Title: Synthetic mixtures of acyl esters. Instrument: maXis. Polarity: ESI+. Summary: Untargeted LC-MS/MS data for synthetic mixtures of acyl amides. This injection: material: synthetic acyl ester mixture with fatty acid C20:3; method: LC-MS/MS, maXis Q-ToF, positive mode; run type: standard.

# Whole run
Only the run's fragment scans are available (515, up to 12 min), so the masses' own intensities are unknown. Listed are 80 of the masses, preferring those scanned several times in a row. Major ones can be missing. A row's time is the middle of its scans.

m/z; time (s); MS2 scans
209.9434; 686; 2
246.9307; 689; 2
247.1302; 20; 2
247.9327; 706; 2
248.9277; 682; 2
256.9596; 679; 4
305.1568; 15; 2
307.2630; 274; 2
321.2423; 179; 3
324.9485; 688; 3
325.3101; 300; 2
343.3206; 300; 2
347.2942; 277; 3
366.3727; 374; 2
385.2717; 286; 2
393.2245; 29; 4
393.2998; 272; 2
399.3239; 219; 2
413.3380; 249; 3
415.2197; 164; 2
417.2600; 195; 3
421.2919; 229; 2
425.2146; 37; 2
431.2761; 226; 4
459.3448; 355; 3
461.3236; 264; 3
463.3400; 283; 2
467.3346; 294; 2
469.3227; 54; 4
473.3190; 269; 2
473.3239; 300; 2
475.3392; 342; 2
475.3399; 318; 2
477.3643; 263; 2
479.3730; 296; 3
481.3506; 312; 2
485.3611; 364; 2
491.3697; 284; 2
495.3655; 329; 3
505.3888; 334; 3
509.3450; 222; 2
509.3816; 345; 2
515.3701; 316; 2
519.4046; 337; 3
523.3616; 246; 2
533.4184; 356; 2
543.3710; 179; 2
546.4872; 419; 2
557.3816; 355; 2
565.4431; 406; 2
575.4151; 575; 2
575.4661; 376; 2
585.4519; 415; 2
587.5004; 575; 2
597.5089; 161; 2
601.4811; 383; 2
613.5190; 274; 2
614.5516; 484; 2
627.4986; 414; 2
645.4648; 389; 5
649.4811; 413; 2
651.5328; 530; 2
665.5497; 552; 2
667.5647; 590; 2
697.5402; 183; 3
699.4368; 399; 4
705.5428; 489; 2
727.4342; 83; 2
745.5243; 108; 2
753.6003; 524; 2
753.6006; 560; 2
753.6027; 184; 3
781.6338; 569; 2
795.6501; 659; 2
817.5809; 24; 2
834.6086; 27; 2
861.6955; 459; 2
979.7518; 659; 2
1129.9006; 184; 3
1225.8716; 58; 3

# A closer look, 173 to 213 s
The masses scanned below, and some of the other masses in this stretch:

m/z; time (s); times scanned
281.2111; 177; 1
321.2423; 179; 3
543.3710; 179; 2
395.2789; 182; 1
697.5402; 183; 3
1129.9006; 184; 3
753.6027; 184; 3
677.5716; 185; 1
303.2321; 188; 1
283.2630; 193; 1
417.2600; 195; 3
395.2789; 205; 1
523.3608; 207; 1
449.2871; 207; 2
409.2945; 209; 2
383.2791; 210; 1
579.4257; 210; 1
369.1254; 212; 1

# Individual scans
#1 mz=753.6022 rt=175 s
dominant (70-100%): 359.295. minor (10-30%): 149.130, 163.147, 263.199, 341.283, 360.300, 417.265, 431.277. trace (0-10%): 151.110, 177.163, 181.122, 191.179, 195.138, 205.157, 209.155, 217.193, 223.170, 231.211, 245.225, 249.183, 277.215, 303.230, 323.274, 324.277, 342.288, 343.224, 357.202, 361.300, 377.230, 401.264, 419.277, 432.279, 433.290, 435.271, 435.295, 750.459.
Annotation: Composition C48H81O6+; not identified further. Likely class: Steroids and steroid derivatives.
Fragment ions: m/z 177.163 C13H21+; m/z 181.122 C11H17O2+; m/z 191.179 C14H23+; m/z 195.138 C12H19O2+; m/z 223.170 C14H23O2+; m/z 231.211 C17H27+; m/z 245.225 C18H29+; m/z 249.183 C16H25O2+; m/z 277.215 C18H29O2+; m/z 341.283 C24H37O+; m/z 359.295 C24H39O2+; m/z 419.277 C25H39O5+; m/z 431.277 C26H39O5+

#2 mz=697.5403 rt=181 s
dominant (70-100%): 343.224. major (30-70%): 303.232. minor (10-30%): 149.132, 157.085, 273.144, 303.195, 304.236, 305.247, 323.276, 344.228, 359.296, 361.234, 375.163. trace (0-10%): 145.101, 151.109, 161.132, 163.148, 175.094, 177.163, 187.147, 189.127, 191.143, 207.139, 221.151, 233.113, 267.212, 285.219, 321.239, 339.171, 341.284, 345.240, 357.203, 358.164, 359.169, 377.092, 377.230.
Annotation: Formula: undetermined. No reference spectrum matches.

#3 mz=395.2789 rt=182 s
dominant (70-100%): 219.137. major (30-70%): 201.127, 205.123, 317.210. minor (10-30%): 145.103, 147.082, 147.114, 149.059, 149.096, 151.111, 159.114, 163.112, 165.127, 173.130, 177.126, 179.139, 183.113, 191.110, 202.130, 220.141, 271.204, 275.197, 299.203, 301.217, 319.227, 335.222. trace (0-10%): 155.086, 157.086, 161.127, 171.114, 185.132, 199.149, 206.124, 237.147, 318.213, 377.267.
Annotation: Likely formula C23H38O5 ([M+H]+, ion C23H39O5+).
Ranked candidates for C23H38O5 [M+H]+: 0.34 Gemeprost, CCCCC(C)(C)C(O)C=CC1C(O)CC(=O)C1CCCCC=CC(=O)OC; 0.66 none of these
Fragment ions: m/z 149.059 C9H9O2+; m/z 149.096 C10H13O+; m/z 155.086 C12H11+; m/z 157.086 C8H13O3+; m/z 165.127 C11H17O+; m/z 177.126 C12H17O+; m/z 185.132 C14H17+; m/z 199.149 C15H19+; m/z 201.127 C14H17O+; m/z 205.123 C13H17O2+; m/z 219.137 C14H19O2+; m/z 237.147 C14H21O3+; m/z 317.210 C20H29O3+; m/z 319.227 C20H31O3+; m/z 335.222 C20H31O4+; m/z 377.267 C23H37O4+

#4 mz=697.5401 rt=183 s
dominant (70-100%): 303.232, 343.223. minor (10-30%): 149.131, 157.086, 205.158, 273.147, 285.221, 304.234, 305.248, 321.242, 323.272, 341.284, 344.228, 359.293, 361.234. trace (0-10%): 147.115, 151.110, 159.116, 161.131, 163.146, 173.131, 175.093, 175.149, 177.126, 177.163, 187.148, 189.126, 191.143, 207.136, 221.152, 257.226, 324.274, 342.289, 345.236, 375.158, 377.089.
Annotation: By mass alone: 173.131 C13H17+, 159.116 C12H15+, 157.086 C8H13O3+. Formula: undetermined. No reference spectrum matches.

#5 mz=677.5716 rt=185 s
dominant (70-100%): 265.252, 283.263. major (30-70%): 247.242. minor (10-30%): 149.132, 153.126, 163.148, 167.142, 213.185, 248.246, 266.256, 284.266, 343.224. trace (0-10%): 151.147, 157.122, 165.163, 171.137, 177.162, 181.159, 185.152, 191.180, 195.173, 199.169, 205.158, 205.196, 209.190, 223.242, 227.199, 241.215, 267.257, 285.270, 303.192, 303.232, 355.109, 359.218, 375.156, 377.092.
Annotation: Best ion formula, uncertain: C42H77O6+. A better scan would help confirm this.
Fragment ions: m/z 153.126 C10H17O+; m/z 157.122 C9H17O2+; m/z 167.142 C11H19O+; m/z 171.137 C10H19O2+; m/z 177.162 C13H21+; m/z 181.159 C12H21O+; m/z 191.180 C14H23+; m/z 195.173 C13H23O+; m/z 199.169 C12H23O2+; m/z 209.190 C14H25O+; m/z 213.185 C13H25O2+; m/z 247.242 C18H31+; m/z 265.252 C18H33O+; m/z 283.263 C18H35O2+; m/z 303.232 C20H31O2+

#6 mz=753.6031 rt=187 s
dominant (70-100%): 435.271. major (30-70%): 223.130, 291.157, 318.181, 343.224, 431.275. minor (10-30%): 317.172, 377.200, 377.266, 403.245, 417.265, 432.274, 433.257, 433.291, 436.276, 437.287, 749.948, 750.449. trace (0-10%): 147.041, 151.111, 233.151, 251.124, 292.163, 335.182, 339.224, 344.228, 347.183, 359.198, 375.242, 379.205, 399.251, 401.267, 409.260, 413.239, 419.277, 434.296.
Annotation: Best ion formula, uncertain: C48H81O6+. A better scan would help confirm this.

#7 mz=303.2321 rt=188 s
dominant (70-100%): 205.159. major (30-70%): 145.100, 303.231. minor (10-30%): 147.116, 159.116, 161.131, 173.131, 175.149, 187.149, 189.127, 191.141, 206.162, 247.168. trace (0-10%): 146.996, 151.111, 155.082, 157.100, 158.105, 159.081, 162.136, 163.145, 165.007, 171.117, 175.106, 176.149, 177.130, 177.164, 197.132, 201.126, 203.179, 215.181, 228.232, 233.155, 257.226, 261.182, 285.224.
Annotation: Composition C20H31O2+; not identified further.
Fragment ions: m/z 157.100 C12H13+; m/z 159.081 C11H11O+; m/z 159.116 C12H15+; m/z 171.117 C13H15+; m/z 177.164 C13H21+; m/z 189.127 C13H17O+; m/z 201.126 C14H17O+; m/z 203.179 C15H23+; m/z 205.159 C14H21O+; m/z 247.168 C16H23O2+; m/z 257.226 C19H29+; m/z 303.231 precursor

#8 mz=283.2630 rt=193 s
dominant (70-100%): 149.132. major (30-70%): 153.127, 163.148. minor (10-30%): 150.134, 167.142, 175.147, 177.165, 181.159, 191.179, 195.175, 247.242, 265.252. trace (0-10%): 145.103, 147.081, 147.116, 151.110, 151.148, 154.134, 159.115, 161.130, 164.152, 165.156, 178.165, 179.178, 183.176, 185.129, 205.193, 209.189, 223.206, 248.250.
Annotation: Likely formula C18H34O2 ([M+H]+, ion C18H35O2+). Likely class: Fatty Acyls.
Fragment ions: m/z 153.127 C10H17O+; m/z 167.142 C11H19O+; m/z 181.159 C12H21O+; m/z 195.175 C13H23O+; m/z 247.242 C18H31+; m/z 265.252 C18H33O+

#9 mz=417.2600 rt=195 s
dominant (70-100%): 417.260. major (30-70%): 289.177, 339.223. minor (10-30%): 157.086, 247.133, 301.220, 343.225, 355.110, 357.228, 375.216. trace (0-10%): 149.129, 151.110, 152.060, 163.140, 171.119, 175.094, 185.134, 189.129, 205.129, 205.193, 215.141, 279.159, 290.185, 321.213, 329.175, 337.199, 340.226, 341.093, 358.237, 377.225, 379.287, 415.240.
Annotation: Best ion formula, uncertain: C23H38NaO5+. A better scan would help confirm this.

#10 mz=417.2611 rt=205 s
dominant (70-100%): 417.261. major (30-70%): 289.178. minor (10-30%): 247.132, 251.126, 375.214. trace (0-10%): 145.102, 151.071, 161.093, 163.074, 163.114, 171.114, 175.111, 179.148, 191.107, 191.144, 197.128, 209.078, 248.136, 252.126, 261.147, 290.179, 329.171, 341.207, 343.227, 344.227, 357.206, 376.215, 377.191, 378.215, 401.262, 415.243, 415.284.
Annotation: Best ion formula, uncertain: C23H38NaO5+.
Ranked candidates for C23H38O5 [M+Na]+: 0.14 8-iso Prostaglandin E2 isopropyl ester, CCCCCC(O)C=CC1C(O)CC(=O)C1CC=CCCCC(=O)OC(C)C; 0.86 none of these
Fragment ions: m/z 175.111 C12H15O+; m/z 247.132 C15H19O3+; m/z 251.126 C12H20NaO4+; m/z 289.178 C16H26NaO3+; m/z 341.207 C20H30NaO3+; m/z 343.227 C22H31O3+; m/z 375.214 C20H32NaO5+; m/z 417.261 precursor

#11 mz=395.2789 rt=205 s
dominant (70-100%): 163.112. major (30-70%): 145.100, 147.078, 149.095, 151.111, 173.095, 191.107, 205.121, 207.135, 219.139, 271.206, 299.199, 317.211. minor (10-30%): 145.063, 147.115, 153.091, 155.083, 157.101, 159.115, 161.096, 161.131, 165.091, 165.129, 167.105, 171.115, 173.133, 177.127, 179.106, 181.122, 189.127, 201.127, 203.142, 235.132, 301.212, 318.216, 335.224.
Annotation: Best ion formula, uncertain: C23H39O5+.
Fragment ions: m/z 153.091 C9H13O2+; m/z 157.101 C12H13+; m/z 161.096 C11H13O+; m/z 163.112 C11H15O+; m/z 165.091 C10H13O2+; m/z 173.095 C12H13O+; m/z 177.127 C12H17O+; m/z 179.106 C11H15O2+; m/z 181.122 C11H17O2+; m/z 189.127 C13H17O+; m/z 191.107 C12H15O2+; m/z 201.127 C14H17O+; m/z 203.142 C14H19O+; m/z 205.121 C13H17O2+; m/z 235.132 C14H19O3+; m/z 299.199 C20H27O2+; m/z 317.211 C20H29O3+

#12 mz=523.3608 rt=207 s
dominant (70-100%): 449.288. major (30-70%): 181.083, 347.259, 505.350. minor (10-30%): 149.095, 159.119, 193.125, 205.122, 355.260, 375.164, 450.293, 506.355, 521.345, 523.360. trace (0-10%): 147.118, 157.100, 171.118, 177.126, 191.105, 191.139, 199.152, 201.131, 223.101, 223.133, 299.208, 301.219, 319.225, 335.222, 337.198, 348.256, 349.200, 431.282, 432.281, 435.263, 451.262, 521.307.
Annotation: Best ion formula, uncertain: C28H52NaO7+.
Fragment ions: m/z 177.126 C12H17O+; m/z 181.083 C8H14NaO3+; m/z 191.105 C10H16NaO2+; m/z 205.122 C13H17O2+; m/z 223.133 C13H19O3+; m/z 319.225 C18H32NaO3+; m/z 337.198 C17H30NaO5+; m/z 449.288 C24H42NaO6+; m/z 505.350 C28H50NaO6+; m/z 523.360 precursor

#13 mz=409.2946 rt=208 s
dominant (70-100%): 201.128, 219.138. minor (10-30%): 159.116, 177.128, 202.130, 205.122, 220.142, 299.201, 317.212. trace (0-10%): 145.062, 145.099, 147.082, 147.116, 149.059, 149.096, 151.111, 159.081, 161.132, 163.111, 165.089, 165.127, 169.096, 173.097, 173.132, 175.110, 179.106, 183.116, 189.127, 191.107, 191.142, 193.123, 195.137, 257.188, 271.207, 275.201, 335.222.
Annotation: Likely formula C24H40O5 ([M+H]+, ion C24H41O5+).
Fragment ions: m/z 149.059 C9H9O2+; m/z 159.081 C11H11O+; m/z 159.116 C12H15+; m/z 163.111 C11H15O+; m/z 165.127 C11H17O+; m/z 173.132 C13H17+; m/z 177.128 C12H17O+; m/z 179.106 C11H15O2+; m/z 183.116 C14H15+; m/z 189.127 C13H17O+; m/z 191.142 C13H19O+; m/z 205.122 C13H17O2+; m/z 219.138 C14H19O2+; m/z 275.201 C18H27O2+; m/z 335.222 C20H31O4+

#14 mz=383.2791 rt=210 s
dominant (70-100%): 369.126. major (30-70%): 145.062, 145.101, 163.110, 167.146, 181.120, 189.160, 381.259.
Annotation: Composition C22H39O5+; not identified further. A better scan would help confirm this. Much of the strong signal is not assigned to this ion.

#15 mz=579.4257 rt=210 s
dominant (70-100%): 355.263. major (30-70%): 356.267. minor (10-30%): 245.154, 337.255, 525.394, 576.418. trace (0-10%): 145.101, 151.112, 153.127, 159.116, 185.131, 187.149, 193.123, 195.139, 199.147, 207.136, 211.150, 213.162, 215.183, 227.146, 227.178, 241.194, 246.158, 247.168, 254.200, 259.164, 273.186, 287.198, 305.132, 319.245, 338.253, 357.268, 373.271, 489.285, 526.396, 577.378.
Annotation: Losses from the precursor: 3 H2O to 525.394. Formula: undetermined. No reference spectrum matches.

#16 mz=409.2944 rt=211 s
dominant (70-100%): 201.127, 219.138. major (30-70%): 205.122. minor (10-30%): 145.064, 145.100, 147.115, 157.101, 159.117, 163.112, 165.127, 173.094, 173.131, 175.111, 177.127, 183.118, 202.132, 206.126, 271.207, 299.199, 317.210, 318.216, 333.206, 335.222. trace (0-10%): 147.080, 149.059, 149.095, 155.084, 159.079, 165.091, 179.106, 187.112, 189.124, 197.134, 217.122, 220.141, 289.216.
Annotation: Likely formula C24H40O5 ([M+H]+, ion C24H41O5+).
Fragment ions: m/z 145.064 C10H9O+; m/z 147.080 C10H11O+; m/z 149.059 C9H9O2+; m/z 149.095 C10H13O+; m/z 155.084 C12H11+; m/z 157.101 C12H13+; m/z 159.117 C12H15+; m/z 163.112 C11H15O+; m/z 165.091 C10H13O2+; m/z 165.127 C11H17O+; m/z 173.131 C13H17+; m/z 175.111 C12H15O+; m/z 177.127 C12H17O+; m/z 179.106 C11H15O2+; m/z 187.112 C13H15O+; m/z 201.127 C14H17O+; m/z 205.122 C13H17O2+; m/z 217.122 C14H17O2+; m/z 219.138 C14H19O2+; m/z 289.216 C19H29O2+; m/z 335.222 C20H31O4+

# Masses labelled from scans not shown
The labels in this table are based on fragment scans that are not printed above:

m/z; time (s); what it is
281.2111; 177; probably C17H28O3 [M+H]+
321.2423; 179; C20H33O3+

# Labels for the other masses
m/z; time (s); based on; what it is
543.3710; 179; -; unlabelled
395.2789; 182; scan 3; probably C23H38O5 [M+H]+
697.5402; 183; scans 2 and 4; unlabelled
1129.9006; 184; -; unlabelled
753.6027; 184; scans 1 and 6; C48H81O6+
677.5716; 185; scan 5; tentatively C42H77O6+
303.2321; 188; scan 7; C20H31O2+
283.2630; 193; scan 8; probably C18H34O2 [M+H]+
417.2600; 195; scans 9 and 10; tentatively C23H38NaO5+
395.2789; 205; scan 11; tentatively C23H39O5+
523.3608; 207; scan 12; tentatively C28H52NaO7+
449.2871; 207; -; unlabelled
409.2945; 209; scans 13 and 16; probably C24H40O5 [M+H]+
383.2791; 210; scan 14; probably C22H39O5+ (the spectrum may be mixed)
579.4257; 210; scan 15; unlabelled
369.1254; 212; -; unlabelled